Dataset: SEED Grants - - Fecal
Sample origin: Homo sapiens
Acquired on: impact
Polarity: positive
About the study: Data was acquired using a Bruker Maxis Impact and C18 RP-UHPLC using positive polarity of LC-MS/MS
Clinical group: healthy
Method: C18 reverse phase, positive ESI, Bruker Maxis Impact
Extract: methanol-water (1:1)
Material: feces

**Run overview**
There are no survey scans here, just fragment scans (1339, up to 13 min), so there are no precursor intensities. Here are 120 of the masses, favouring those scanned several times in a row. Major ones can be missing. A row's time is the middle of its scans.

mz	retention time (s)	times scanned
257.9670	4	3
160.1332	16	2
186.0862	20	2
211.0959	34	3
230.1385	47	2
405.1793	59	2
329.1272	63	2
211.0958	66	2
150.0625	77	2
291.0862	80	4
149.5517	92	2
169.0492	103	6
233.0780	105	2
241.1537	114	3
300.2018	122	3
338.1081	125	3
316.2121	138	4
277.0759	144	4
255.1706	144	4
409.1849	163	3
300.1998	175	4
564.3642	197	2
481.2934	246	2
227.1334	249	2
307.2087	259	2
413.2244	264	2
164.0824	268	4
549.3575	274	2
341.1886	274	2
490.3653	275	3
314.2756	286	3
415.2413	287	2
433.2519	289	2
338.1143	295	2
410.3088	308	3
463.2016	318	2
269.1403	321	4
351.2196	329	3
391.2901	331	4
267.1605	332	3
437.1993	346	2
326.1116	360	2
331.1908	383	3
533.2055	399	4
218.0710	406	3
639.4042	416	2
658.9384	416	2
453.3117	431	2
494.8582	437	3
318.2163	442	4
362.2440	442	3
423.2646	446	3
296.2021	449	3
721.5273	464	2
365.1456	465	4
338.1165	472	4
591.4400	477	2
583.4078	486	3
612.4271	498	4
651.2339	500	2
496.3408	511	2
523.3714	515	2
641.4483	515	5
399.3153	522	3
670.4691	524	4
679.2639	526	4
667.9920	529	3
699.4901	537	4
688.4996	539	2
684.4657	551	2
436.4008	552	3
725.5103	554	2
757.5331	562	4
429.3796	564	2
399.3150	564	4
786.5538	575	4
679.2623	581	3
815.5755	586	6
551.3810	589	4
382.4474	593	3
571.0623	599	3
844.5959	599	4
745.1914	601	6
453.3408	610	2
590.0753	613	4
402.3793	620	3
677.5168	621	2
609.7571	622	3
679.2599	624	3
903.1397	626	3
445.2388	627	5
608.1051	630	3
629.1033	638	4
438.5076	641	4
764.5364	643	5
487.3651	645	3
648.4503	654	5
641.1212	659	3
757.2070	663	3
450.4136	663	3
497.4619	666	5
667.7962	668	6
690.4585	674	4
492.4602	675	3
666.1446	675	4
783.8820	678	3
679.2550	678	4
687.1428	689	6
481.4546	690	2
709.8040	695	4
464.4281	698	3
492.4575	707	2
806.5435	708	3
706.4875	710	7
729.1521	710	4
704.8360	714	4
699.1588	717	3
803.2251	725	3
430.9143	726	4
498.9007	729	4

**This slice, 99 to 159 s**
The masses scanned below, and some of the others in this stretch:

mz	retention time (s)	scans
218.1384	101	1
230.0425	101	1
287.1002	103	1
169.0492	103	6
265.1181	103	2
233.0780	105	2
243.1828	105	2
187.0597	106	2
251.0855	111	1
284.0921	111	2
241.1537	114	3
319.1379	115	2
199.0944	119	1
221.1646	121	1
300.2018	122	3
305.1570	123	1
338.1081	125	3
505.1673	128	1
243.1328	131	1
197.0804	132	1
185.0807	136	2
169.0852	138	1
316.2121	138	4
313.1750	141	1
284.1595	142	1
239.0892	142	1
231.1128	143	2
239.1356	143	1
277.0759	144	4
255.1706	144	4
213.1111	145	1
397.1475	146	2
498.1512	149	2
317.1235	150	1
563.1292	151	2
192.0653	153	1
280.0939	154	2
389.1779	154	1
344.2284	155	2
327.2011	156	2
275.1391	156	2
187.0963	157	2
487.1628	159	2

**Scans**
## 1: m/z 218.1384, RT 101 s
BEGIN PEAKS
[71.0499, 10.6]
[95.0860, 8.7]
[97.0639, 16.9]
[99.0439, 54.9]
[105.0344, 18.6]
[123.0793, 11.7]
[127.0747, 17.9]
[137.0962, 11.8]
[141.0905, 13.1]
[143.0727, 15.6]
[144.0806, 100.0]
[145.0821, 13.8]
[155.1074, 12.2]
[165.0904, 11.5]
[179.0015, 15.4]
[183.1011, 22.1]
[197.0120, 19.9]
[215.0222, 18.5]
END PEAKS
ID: The ion is C10H20NO4+. (p = 0.93).
Peaks: 71.0499 C4H7O+; 95.0860 C7H11+; 97.0639 C6H9O+; 99.0439 C5H7O2+; 105.0344 C7H5O+; 123.0793 C8H11O+; 127.0747 C7H11O2+ loss of C3H9NO2; 137.0962 C9H13O+; 141.0905 C8H13O2+ loss of C2H7NO2; 155.1074 C9H15O2+ loss of CH5NO2; 165.0904 C10H13O2+ loss of 2 H2O + NH3; 183.1011 C10H15O3+ loss of H2O + NH3

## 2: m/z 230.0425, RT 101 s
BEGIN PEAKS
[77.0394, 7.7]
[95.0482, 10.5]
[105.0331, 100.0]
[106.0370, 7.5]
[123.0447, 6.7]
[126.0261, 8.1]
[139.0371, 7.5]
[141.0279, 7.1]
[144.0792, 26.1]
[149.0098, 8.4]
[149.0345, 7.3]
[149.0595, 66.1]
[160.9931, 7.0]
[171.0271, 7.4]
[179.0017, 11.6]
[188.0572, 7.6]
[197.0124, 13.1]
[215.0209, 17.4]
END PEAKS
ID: Ion C10H9NNaO4+, likely [M+Na]+ of C10H9NO4; structure open. (p = 0.92). Class: Indoles and derivatives. Another ion of the same compound would help confirm this.
Peaks: 77.0394 C6H5+; 95.0482 C6H7O+; 105.0331 C7H5O+; 123.0447 C7H7O2+; 149.0595 C9H9O2+ loss of CNNaO2

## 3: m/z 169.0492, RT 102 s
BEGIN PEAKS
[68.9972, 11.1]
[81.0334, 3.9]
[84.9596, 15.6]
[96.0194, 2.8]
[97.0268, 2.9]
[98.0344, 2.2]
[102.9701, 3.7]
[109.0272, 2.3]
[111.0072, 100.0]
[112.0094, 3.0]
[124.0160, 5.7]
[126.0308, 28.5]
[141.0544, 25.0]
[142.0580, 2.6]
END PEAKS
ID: The ion is C8H9O4+. (p = 1.00). Class: Organooxygen compounds.
Peaks: 68.9972 C3HO2+; 111.0072 C5H3O3+ loss of C3H6O; 141.0544 C7H9O3+ loss of CO

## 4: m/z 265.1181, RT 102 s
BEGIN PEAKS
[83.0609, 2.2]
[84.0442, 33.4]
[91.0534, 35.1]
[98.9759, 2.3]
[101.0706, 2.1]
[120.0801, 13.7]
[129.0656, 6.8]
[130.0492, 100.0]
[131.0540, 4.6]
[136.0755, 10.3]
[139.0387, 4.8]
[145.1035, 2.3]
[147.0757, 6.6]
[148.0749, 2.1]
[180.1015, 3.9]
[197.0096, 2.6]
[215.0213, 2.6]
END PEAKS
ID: Level 3: C13H16N2O4 | [M+H]+ | Phenylacetylglutamine or isomer | NC(=O)CCC(NC(=O)Cc1ccccc1)C(=O)O. Class: Organic acids and derivatives / Carboxylic acids and derivatives.
Peaks: 83.0609 C4H7N2+; 84.0442 C4H6NO+; 91.0534 C7H7+; 129.0656 C5H9N2O2+; 130.0492 C5H8NO3+; 136.0755 C8H10NO+; 147.0757 C5H11N2O3+

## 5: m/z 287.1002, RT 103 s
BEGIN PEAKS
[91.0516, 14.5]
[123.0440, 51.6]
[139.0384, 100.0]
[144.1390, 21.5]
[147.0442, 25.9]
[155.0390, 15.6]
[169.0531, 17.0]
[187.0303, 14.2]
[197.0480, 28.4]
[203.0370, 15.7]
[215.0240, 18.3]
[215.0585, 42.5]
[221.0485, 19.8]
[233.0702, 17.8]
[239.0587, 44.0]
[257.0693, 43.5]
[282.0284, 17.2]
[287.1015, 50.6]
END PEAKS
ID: Comes out with scan 4, and the two masses fit one molecule, C13H16N2O4, as [M+H]+ there and [M+Na]+ here. Tentatively Phenylacetylglutamine, NC(=O)CCC(NC(=O)Cc1ccccc1)C(=O)O or a related isomer (C13H16N2O4, [M+Na]+). Another ion of the same compound would help confirm this. (p = 0.66).
Peaks: 123.0440 C7H7O2+; 139.0384 C7H7O3+; 147.0442 C9H7O2+; 287.1015 C13H16N2NaO4+ (precursor)

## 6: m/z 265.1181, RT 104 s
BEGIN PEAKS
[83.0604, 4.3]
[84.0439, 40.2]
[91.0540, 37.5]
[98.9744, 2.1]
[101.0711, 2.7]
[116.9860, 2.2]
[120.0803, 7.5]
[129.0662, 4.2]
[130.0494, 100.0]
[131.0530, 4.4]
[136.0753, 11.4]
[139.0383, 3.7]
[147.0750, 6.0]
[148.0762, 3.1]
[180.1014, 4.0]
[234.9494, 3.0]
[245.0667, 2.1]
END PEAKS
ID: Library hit: Phenylacetylglutamine; C13H16N2O4; [M+H]+; NC(=O)CCC(NC(=O)Cc1ccccc1)C(=O)O. Belongs to Organic acids and derivatives > Carboxylic acids and derivatives.
Peaks: 83.0604 C4H7N2+; 84.0439 C4H6NO+; 91.0540 C7H7+ benzyl/tropylium; 101.0711 C4H9N2O+; 129.0662 C5H9N2O2+; 130.0494 C5H8NO3+ (*C(CCC(N)=O)C(=O)O); 136.0753 C8H10NO+ (*NC(=O)Cc1ccccc1); 147.0750 C5H11N2O3+ (*NC(CCC(N)=O)C(=O)O)

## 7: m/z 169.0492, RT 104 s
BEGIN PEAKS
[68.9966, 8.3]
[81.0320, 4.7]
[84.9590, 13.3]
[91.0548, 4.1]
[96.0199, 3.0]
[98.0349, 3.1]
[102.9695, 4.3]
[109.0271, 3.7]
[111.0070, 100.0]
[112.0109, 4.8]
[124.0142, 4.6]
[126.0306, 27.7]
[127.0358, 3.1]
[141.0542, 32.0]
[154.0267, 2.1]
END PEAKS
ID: The ion is C8H9O4+. (p = 1.00). Class: Organooxygen compounds.
Peaks: 68.9966 C3HO2+; 81.0320 C5H5O+ loss of C3H4O3; 91.0548 C7H7+ loss of CH2O4; 111.0070 C5H3O3+ loss of C3H6O; 141.0542 C7H9O3+ loss of CO

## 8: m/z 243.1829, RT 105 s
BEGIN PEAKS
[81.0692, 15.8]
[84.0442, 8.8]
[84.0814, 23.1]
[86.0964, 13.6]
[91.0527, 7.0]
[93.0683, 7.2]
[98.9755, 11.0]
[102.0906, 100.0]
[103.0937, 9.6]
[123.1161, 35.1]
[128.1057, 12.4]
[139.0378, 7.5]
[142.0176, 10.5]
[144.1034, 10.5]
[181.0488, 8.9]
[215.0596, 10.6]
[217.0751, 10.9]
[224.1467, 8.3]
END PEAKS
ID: Low-mass fragments fit 86.0964 C5H12N+, 84.0814 C5H10N+, 84.0442 C4H6NO+. Possible markers: 84.0814 (lysine or pipecolate immonium).

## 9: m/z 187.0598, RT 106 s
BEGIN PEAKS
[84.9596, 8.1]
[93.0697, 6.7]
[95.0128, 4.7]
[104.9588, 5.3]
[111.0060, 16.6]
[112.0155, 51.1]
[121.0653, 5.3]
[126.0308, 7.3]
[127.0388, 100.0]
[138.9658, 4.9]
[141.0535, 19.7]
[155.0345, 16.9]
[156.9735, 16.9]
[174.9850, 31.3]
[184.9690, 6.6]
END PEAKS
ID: Ion C8H11O5+, likely [M+H]+ of C8H10O5; structure open. (p = 0.95).
Peaks: 95.0128 C5H3O2+ loss of C3H8O3; 127.0388 C6H7O3+ loss of C2H4O2; 141.0535 C7H9O3+ loss of CH2O2; 155.0345 C7H7O4+ loss of CH4O
Ranked candidates for C8H10O5 [M+H]+: 9% COC1=CC(=O)C(OC)(OC)C1=O (in silico); 3% COC1=CC(=O)C(O)C(OC)C1=O (in silico); 88% none of these

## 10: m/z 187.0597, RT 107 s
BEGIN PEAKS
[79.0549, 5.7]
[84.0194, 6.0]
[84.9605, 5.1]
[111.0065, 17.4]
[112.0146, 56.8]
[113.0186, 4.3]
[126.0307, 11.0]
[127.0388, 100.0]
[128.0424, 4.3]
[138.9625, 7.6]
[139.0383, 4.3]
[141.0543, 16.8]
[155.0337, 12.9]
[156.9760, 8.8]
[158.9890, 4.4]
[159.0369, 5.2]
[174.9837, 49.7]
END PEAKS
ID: Ion C8H11O5+, likely [M+H]+ of C8H10O5; structure open. (p = 0.95).
Peaks: 79.0549 C6H7+; 111.0065 C5H3O3+ loss of C3H8O2; 127.0388 C6H7O3+ loss of C2H4O2; 139.0383 C7H7O3+ loss of CH4O2; 141.0543 C7H9O3+ loss of CH2O2; 155.0337 C7H7O4+ loss of CH4O
Ranked candidates for C8H10O5 [M+H]+: 9% COC1=CC(=O)C(OC)(OC)C1=O (in silico); 3% COC1=CC(=O)C(O)C(OC)C1=O (in silico); 88% none of these

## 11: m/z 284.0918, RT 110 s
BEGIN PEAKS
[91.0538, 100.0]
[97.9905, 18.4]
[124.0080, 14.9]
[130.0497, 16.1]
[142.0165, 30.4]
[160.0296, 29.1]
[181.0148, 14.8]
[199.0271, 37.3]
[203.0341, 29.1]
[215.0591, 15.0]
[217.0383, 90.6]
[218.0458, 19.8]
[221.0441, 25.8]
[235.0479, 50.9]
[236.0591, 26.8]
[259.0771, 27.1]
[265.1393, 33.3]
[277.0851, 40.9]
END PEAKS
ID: Low-mass fragments fit 130.0497 C5H8NO3+, 91.0538 C7H7+. Possible markers: 91.0538 (benzyl or tropylium).

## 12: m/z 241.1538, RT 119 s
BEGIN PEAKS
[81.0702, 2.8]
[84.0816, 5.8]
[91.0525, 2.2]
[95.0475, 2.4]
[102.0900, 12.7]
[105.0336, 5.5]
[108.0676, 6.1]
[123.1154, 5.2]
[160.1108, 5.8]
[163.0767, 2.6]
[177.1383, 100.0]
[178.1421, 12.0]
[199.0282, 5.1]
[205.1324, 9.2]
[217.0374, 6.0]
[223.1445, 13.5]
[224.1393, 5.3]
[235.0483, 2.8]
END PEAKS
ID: Ion C12H21N2O3+; neutral C12H20N2O3, RDBE 4; structure open.
Peaks: 84.0816 C5H10N+; 102.0900 C5H12NO+; 105.0336 C7H5O+; 123.1154 C9H15+; 160.1108 C11H14N+; 177.1383 C11H17N2+ loss of CH2O2 + H2O; 205.1324 C12H17N2O+ loss of 2 H2O; 223.1445 C12H19N2O2+ loss of H2O

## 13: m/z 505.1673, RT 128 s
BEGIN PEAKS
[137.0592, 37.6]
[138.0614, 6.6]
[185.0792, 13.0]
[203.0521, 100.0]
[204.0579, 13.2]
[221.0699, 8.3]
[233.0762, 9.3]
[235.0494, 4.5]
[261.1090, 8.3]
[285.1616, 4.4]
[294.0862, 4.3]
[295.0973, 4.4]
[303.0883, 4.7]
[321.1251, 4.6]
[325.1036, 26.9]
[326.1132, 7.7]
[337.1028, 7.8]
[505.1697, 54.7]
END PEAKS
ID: Likely Hovetrichoside A, COc1cc(C(CO)C(OC2OC(CO)C(O)C(O)C2O)c2ccc(O)c(OC)c2)ccc1O or a close isomer (C23H30O11, [M+Na]+). (p = 0.83).
Peaks: 137.0592 C8H9O2+; 203.0521 C6H12NaO6+; 233.0762 C11H14NaO4+; 261.1090 C13H18NaO4+; 295.0973 C9H20NaO9+; 325.1036 C17H18NaO5+; 337.1028 C18H18NaO5+; 505.1697 C23H30NaO11+ (precursor)
Ranked candidates for C23H30O11 [M+Na]+: 33% Hovetrichoside A, COc1cc(C(CO)C(OC2OC(CO)C(O)C(O)C2O)c2ccc(O)c(OC)c2)ccc1O; 67% none of these

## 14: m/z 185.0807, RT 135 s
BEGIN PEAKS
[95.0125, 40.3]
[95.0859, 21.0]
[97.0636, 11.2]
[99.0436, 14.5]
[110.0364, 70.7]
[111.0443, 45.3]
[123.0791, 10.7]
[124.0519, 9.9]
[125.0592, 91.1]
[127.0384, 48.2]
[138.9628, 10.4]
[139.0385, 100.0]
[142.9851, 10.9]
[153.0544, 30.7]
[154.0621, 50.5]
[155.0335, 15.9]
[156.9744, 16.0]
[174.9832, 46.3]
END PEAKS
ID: The ion is C9H13O4+. (p = 1.00). Class: Phenols.
Peaks: 95.0125 C5H3O2+ loss of C4H10O2; 95.0859 C7H11+ loss of C2H2O4; 97.0636 C6H9O+ loss of C3H4O3; 99.0436 C5H7O2+ loss of C4H6O2; 111.0443 C6H7O2+ loss of C3H6O2; 123.0791 C8H11O+ loss of CH2O3; 125.0592 C7H9O2+ loss of C2H4O2; 127.0384 C6H7O3+ loss of C3H6O; 139.0385 C7H7O3+ loss of C2H6O; 153.0544 C8H9O3+ loss of CH4O; 155.0335 C7H7O4+ loss of C2H6

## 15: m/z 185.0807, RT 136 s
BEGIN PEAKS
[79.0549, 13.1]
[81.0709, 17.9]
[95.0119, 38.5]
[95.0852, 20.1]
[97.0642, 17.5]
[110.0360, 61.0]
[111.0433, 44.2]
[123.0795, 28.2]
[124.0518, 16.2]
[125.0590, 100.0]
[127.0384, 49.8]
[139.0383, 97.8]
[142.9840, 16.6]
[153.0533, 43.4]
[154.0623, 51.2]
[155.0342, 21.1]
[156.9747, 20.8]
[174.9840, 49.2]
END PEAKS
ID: Ion C9H13O4+, likely [M+H]+ of C9H12O4; structure open. (p = 0.94). Class: Phenols.
Peaks: 79.0549 C6H7+; 81.0709 C6H9+; 95.0119 C5H3O2+ loss of C4H10O2; 95.0852 C7H11+ loss of C2H2O4; 97.0642 C6H9O+ loss of C3H4O3; 111.0433 C6H7O2+ loss of C3H6O2; 123.0795 C8H11O+ loss of CH2O3; 125.0590 C7H9O2+ loss of C2H4O2; 127.0384 C6H7O3+ loss of C3H6O; 139.0383 C7H7O3+ loss of C2H6O; 153.0533 C8H9O3+ loss of CH4O; 155.0342 C7H7O4+ loss of C2H6
Ranked candidates for C9H12O4 [M+H]+: 36% 3,4,5-Trimethoxyphenol, COc1cc(O)cc(OC)c1OC; 6% 2,4,5-trimethoxyphenol, COc1cc(OC)c(OC)cc1O; 6% 2,3,5-trimethoxyphenol, COc1cc(O)c(OC)c(OC)c1; 52% none of these

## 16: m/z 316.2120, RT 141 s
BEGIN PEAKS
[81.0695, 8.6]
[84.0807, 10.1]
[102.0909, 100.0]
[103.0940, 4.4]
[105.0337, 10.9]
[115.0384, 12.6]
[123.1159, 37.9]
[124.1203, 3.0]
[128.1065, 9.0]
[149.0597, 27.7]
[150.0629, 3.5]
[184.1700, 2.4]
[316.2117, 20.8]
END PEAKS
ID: Ion C16H30NO5+, likely [M+H]+ of C16H29NO5; structure open. (p = 0.89). Class: Fatty Acyls.
Peaks: 81.0695 C6H9+; 84.0807 C5H10N+; 102.0909 C5H12NO+; 105.0337 C7H5O+; 115.0384 C5H7O3+; 123.1159 C9H15+; 128.1065 C7H14NO+; 149.0597 C9H9O2+; 316.2117 C16H30NO5+ (precursor)
Ranked candidates for C16H29NO5 [M+H]+: 21% COC(=O)CCC(=O)OCCN1C(C)(C)CC(O)CC1(C)C; 6% COC(=O)CCC(=O)OC1CC(C)(C)N(CCO)C(C)(C)C1 (in silico); 73% none of these

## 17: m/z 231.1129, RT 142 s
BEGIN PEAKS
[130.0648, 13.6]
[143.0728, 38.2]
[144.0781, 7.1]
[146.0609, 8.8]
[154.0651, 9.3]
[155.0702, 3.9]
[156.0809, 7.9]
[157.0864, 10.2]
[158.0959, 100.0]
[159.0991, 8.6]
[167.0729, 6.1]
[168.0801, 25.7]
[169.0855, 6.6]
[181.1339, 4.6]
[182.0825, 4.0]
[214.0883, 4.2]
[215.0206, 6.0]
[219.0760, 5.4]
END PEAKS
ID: C13H14N2O2, [M+H]+: Tetrahydroharman-3-carboxylic acid or an isomer (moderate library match). CC1NC(C(=O)O)Cc2c1[nH]c1ccccc21. Belongs to Harmala alkaloids.
Peaks: 130.0648 C9H8N+; 146.0609 C9H8NO+ loss of C4H7NO; 154.0651 C11H8N+ loss of C2H7NO2; 156.0809 C11H10N+ loss of C2H5NO2; 158.0959 C11H12N+ loss of C2H3NO2; 168.0801 C12H10N+ loss of CH5NO2

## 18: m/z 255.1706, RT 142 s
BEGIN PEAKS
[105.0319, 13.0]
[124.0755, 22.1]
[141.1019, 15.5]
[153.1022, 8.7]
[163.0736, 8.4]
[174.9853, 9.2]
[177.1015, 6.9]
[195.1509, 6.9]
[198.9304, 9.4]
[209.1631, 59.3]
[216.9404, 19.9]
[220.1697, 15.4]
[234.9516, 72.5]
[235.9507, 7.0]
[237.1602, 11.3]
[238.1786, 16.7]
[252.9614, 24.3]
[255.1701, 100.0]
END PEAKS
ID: Ion formula probably C13H23N2O3+.

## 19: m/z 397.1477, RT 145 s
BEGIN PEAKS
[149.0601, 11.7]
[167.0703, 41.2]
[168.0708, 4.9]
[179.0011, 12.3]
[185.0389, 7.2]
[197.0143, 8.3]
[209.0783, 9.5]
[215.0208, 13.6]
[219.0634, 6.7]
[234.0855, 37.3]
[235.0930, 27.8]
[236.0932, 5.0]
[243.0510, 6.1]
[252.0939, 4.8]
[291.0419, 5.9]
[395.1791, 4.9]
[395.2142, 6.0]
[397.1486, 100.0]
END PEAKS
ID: Ion C17H26NaO9+, likely [M+Na]+ of C17H26O9; structure open. (p = 0.76).
Peaks: 149.0601 C9H9O2+; 167.0703 C9H11O3+; 209.0783 C9H14NaO4+; 219.0634 C10H12NaO4+; 235.0930 C11H16NaO4+; 243.0510 C10H11O7+; 397.1486 C17H26NaO9+ (precursor)

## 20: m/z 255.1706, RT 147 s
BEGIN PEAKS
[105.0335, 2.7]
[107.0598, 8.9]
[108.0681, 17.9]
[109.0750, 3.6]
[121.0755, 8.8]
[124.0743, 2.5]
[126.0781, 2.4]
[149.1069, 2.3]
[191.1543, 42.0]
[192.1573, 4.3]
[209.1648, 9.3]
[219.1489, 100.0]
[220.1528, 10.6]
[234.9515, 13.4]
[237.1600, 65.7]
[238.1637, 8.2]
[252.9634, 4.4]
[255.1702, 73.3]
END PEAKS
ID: Ion C13H23N2O3+, likely [M+H]+ of C13H22N2O3; structure open. (p = 0.98). Class: Hydroxy acids and derivatives.
Peaks: 107.0598 C6H7N2+; 121.0755 C7H9N2+; 191.1543 C12H19N2+ loss of CH2O2 + H2O; 209.1648 C12H21N2O+ loss of CH2O2; 219.1489 C13H19N2O+ loss of 2 H2O; 237.1600 C13H21N2O2+ loss of H2O; 255.1702 C13H23N2O3+ (precursor)

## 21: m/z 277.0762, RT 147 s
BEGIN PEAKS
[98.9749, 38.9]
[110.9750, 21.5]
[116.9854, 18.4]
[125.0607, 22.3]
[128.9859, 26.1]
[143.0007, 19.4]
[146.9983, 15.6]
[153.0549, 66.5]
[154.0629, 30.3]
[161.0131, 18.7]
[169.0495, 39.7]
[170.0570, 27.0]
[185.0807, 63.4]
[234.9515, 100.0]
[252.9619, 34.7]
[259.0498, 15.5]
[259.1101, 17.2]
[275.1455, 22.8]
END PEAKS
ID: The ion is C12H13N4O2S+. A better scan would help confirm this. Much of the strong signal is not assigned to this ion.

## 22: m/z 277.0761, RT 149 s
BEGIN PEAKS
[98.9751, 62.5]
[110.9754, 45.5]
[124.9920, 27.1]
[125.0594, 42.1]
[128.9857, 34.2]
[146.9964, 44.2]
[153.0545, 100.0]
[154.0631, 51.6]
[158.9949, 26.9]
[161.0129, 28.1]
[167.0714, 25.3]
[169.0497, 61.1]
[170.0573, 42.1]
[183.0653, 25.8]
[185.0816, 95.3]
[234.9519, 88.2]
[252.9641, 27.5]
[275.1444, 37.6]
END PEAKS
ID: The ion is C12H13N4O2S+. A better scan would help confirm this.

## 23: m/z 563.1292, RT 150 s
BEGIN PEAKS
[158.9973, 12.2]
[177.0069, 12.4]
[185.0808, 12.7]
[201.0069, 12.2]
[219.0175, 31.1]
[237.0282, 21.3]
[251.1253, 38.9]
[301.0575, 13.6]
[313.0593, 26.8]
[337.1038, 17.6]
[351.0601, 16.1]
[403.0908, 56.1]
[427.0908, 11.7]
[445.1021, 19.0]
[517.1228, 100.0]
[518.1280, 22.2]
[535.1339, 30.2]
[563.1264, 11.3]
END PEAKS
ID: Precursor loses CO to 535.1339, CH2O2 to 517.1228. Ranked ion formulas (unconfirmed): C19H33O15P2+ 0.19.

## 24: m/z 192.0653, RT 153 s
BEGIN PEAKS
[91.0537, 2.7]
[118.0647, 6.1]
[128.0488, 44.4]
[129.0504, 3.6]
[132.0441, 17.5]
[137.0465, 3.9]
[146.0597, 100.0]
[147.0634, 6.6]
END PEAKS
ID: Neutral formula C10H9NO3 ([M+H]+); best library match (2-oxo-2,3-dihydro-1H-indol-3-yl)acetic acid, SMILES O=C(O)CC1C(O)=Nc2ccccc21. The isomer 2-oxo-1,2,3,4-tetrahydroquinoline-4-carboxylic acid (O=C1CC(C(=O)O)c2ccccc2N1) fits about as well. (Indoles and derivatives).
Peaks: 91.0537 C7H7+; 118.0647 C8H8N+ loss of C2H2O3; 128.0488 C9H6N+ loss of CH2O2 + H2O; 132.0441 C8H6NO+ loss of C2H4O2; 146.0597 C9H8NO+ loss of CH2O2

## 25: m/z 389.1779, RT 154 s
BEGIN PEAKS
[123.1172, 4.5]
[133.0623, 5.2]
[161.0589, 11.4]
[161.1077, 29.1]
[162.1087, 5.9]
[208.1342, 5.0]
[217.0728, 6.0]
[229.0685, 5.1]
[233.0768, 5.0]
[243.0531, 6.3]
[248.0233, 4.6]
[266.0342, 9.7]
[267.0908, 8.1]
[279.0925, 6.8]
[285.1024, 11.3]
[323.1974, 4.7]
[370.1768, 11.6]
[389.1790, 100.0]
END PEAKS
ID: Low-mass fragments fit 123.1172 C9H15+.

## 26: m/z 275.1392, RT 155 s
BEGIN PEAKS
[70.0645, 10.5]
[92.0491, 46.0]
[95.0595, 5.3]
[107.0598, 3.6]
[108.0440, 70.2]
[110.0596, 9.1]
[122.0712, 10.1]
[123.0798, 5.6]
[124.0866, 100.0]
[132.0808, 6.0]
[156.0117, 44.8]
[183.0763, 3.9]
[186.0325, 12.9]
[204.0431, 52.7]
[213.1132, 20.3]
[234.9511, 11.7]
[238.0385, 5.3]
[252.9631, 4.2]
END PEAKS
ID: Low-mass fragments fit 132.0808 C9H10N+, 92.0491 C6H6N+, 70.0645 C4H8N+.

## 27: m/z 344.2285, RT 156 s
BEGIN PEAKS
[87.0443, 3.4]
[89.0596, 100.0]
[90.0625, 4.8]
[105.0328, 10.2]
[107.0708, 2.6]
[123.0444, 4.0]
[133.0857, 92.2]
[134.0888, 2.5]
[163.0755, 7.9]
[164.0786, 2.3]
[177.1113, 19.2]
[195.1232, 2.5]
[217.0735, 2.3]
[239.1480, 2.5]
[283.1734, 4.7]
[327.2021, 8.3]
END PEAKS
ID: [M+NH4]+ of C14H30O8: heptaethylene glycol, OCCOCCOCCOCCOCCOCCOCCO. (p = 0.94). Class: Organooxygen compounds.
Peaks: 89.0596 C4H9O2+ (*CCOCCO); 105.0328 C7H5O+; 133.0857 C6H13O3+ (*CCOCCOCCO); 163.0755 C10H11O2+; 177.1113 C8H17O4+ (*CCOCCOCCOCCO); 283.1734 C12H27O7+ (*OCCOCCOCCOCCOCCOCCO); 327.2021 C14H31O8+ loss of NH3
Ranked candidates for C14H30O8 [M+NH4]+: 94% heptaethylene glycol, OCCOCCOCCOCCOCCOCCOCCO; 6% none of these

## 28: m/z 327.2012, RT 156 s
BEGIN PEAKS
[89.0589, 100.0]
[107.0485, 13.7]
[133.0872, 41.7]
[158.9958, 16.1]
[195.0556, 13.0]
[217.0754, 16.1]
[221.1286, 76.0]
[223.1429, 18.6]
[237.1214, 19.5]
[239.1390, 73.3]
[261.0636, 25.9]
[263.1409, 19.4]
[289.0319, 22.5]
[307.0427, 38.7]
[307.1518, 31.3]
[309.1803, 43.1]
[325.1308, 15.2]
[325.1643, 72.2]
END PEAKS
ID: Elutes with scan 27, and together they fit one molecule, C14H30O8, as [M+NH4]+ there and [M+H]+ here. Tentatively heptaethylene glycol, OCCOCCOCCOCCOCCOCCOCCO (C14H30O8, [M+H]+). Much of the strong signal is not assigned to this ion.

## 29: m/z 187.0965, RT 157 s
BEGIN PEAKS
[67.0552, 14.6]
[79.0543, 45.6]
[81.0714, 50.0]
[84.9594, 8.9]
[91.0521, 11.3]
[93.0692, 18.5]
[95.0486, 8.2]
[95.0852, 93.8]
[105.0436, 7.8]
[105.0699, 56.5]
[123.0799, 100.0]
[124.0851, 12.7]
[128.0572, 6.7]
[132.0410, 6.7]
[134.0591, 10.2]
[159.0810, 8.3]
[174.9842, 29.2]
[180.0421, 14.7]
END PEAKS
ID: Ion C9H15O4+, likely [M+H]+ of C9H14O4; structure open. (p = 0.97).
Peaks: 67.0552 C5H7+; 79.0543 C6H7+; 93.0692 C7H9+ loss of C2H6O4; 95.0486 C6H7O+ loss of C3H8O3; 95.0852 C7H11+ loss of C2H4O4; 105.0699 C8H9+; 123.0799 C8H11O+ loss of CH2O2 + H2O

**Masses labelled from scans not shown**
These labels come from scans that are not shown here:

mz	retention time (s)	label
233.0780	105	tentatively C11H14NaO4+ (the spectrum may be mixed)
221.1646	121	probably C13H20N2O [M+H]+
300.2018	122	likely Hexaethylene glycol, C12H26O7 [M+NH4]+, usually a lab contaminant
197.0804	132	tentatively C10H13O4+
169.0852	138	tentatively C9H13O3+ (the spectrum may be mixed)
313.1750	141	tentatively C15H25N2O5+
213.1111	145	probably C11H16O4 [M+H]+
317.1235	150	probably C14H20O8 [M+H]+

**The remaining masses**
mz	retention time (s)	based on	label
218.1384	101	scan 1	C10H20NO4+
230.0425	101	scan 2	probably C10H9NO4 [M+Na]+
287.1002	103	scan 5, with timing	probably [M+Na]+ of the molecule that gives 265.1181 (putatively Phenylacetylglutamine)
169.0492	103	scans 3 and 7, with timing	probably [M+H-H2O]+ of the molecule that gives 187.0597 (C8H10O5)
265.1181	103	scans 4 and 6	putatively Phenylacetylglutamine, C13H16N2O4 [M+H]+
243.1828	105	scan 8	unassigned
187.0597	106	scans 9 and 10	probably C8H10O5 [M+H]+
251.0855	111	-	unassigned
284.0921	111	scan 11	unassigned
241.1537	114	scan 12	C12H21N2O3+
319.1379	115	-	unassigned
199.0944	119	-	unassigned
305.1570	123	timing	probably [M+Na]+ of the molecule that gives 300.2018 (likely Hexaethylene glycol), usually a lab contaminant
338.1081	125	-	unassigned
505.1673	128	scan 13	likely Hovetrichoside A or an isomer, C23H30O11 [M+Na]+
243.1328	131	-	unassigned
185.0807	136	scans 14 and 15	probably C9H12O4 [M+H]+
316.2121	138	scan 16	probably C16H29NO5 [M+H]+
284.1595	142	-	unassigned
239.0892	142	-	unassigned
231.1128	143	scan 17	tentatively Tetrahydroharman-3-carboxylic acid or an isomer, C13H14N2O2 [M+H]+
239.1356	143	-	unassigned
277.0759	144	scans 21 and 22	probably C12H13N4O2S+ (the spectrum may be mixed)
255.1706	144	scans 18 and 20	probably C13H22N2O3 [M+H]+
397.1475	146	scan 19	probably C17H26O9 [M+Na]+
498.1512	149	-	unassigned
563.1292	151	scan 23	unassigned
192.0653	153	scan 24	putatively (2-oxo-2,3-dihydro-1H-indol-3-yl)acetic acid or an isomer, C10H9NO3 [M+H]+
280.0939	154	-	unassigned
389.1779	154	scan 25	unassigned
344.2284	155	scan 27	heptaethylene glycol, C14H30O8 [M+NH4]+, usually a lab contaminant
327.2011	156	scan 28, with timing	probably [M+H]+ of the molecule that gives 344.2284 (heptaethylene glycol), usually a lab contaminant
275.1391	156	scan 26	unassigned
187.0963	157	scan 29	probably C9H14O4 [M+H]+
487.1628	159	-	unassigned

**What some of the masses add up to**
- At 103 s, 2 masses probably come from one molecule, putatively Phenylacetylglutamine (C13H16N2O4): 265.1181 [M+H]+ and 287.1002 [M+Na]+.
- At 106 s, 2 masses probably come from one molecule, C8H10O5: 187.0597 [M+H]+ and 169.0492 [M+H-H2O]+.
- At 122 s, 2 masses probably come from one molecule, likely Hexaethylene glycol (C12H26O7), usually a lab contaminant: 300.2018 [M+NH4]+ and 305.1570 [M+Na]+.
- At 155 s, 2 masses probably come from one molecule, heptaethylene glycol (C14H30O8), usually a lab contaminant: 344.2284 [M+NH4]+ and 327.2011 [M+H]+.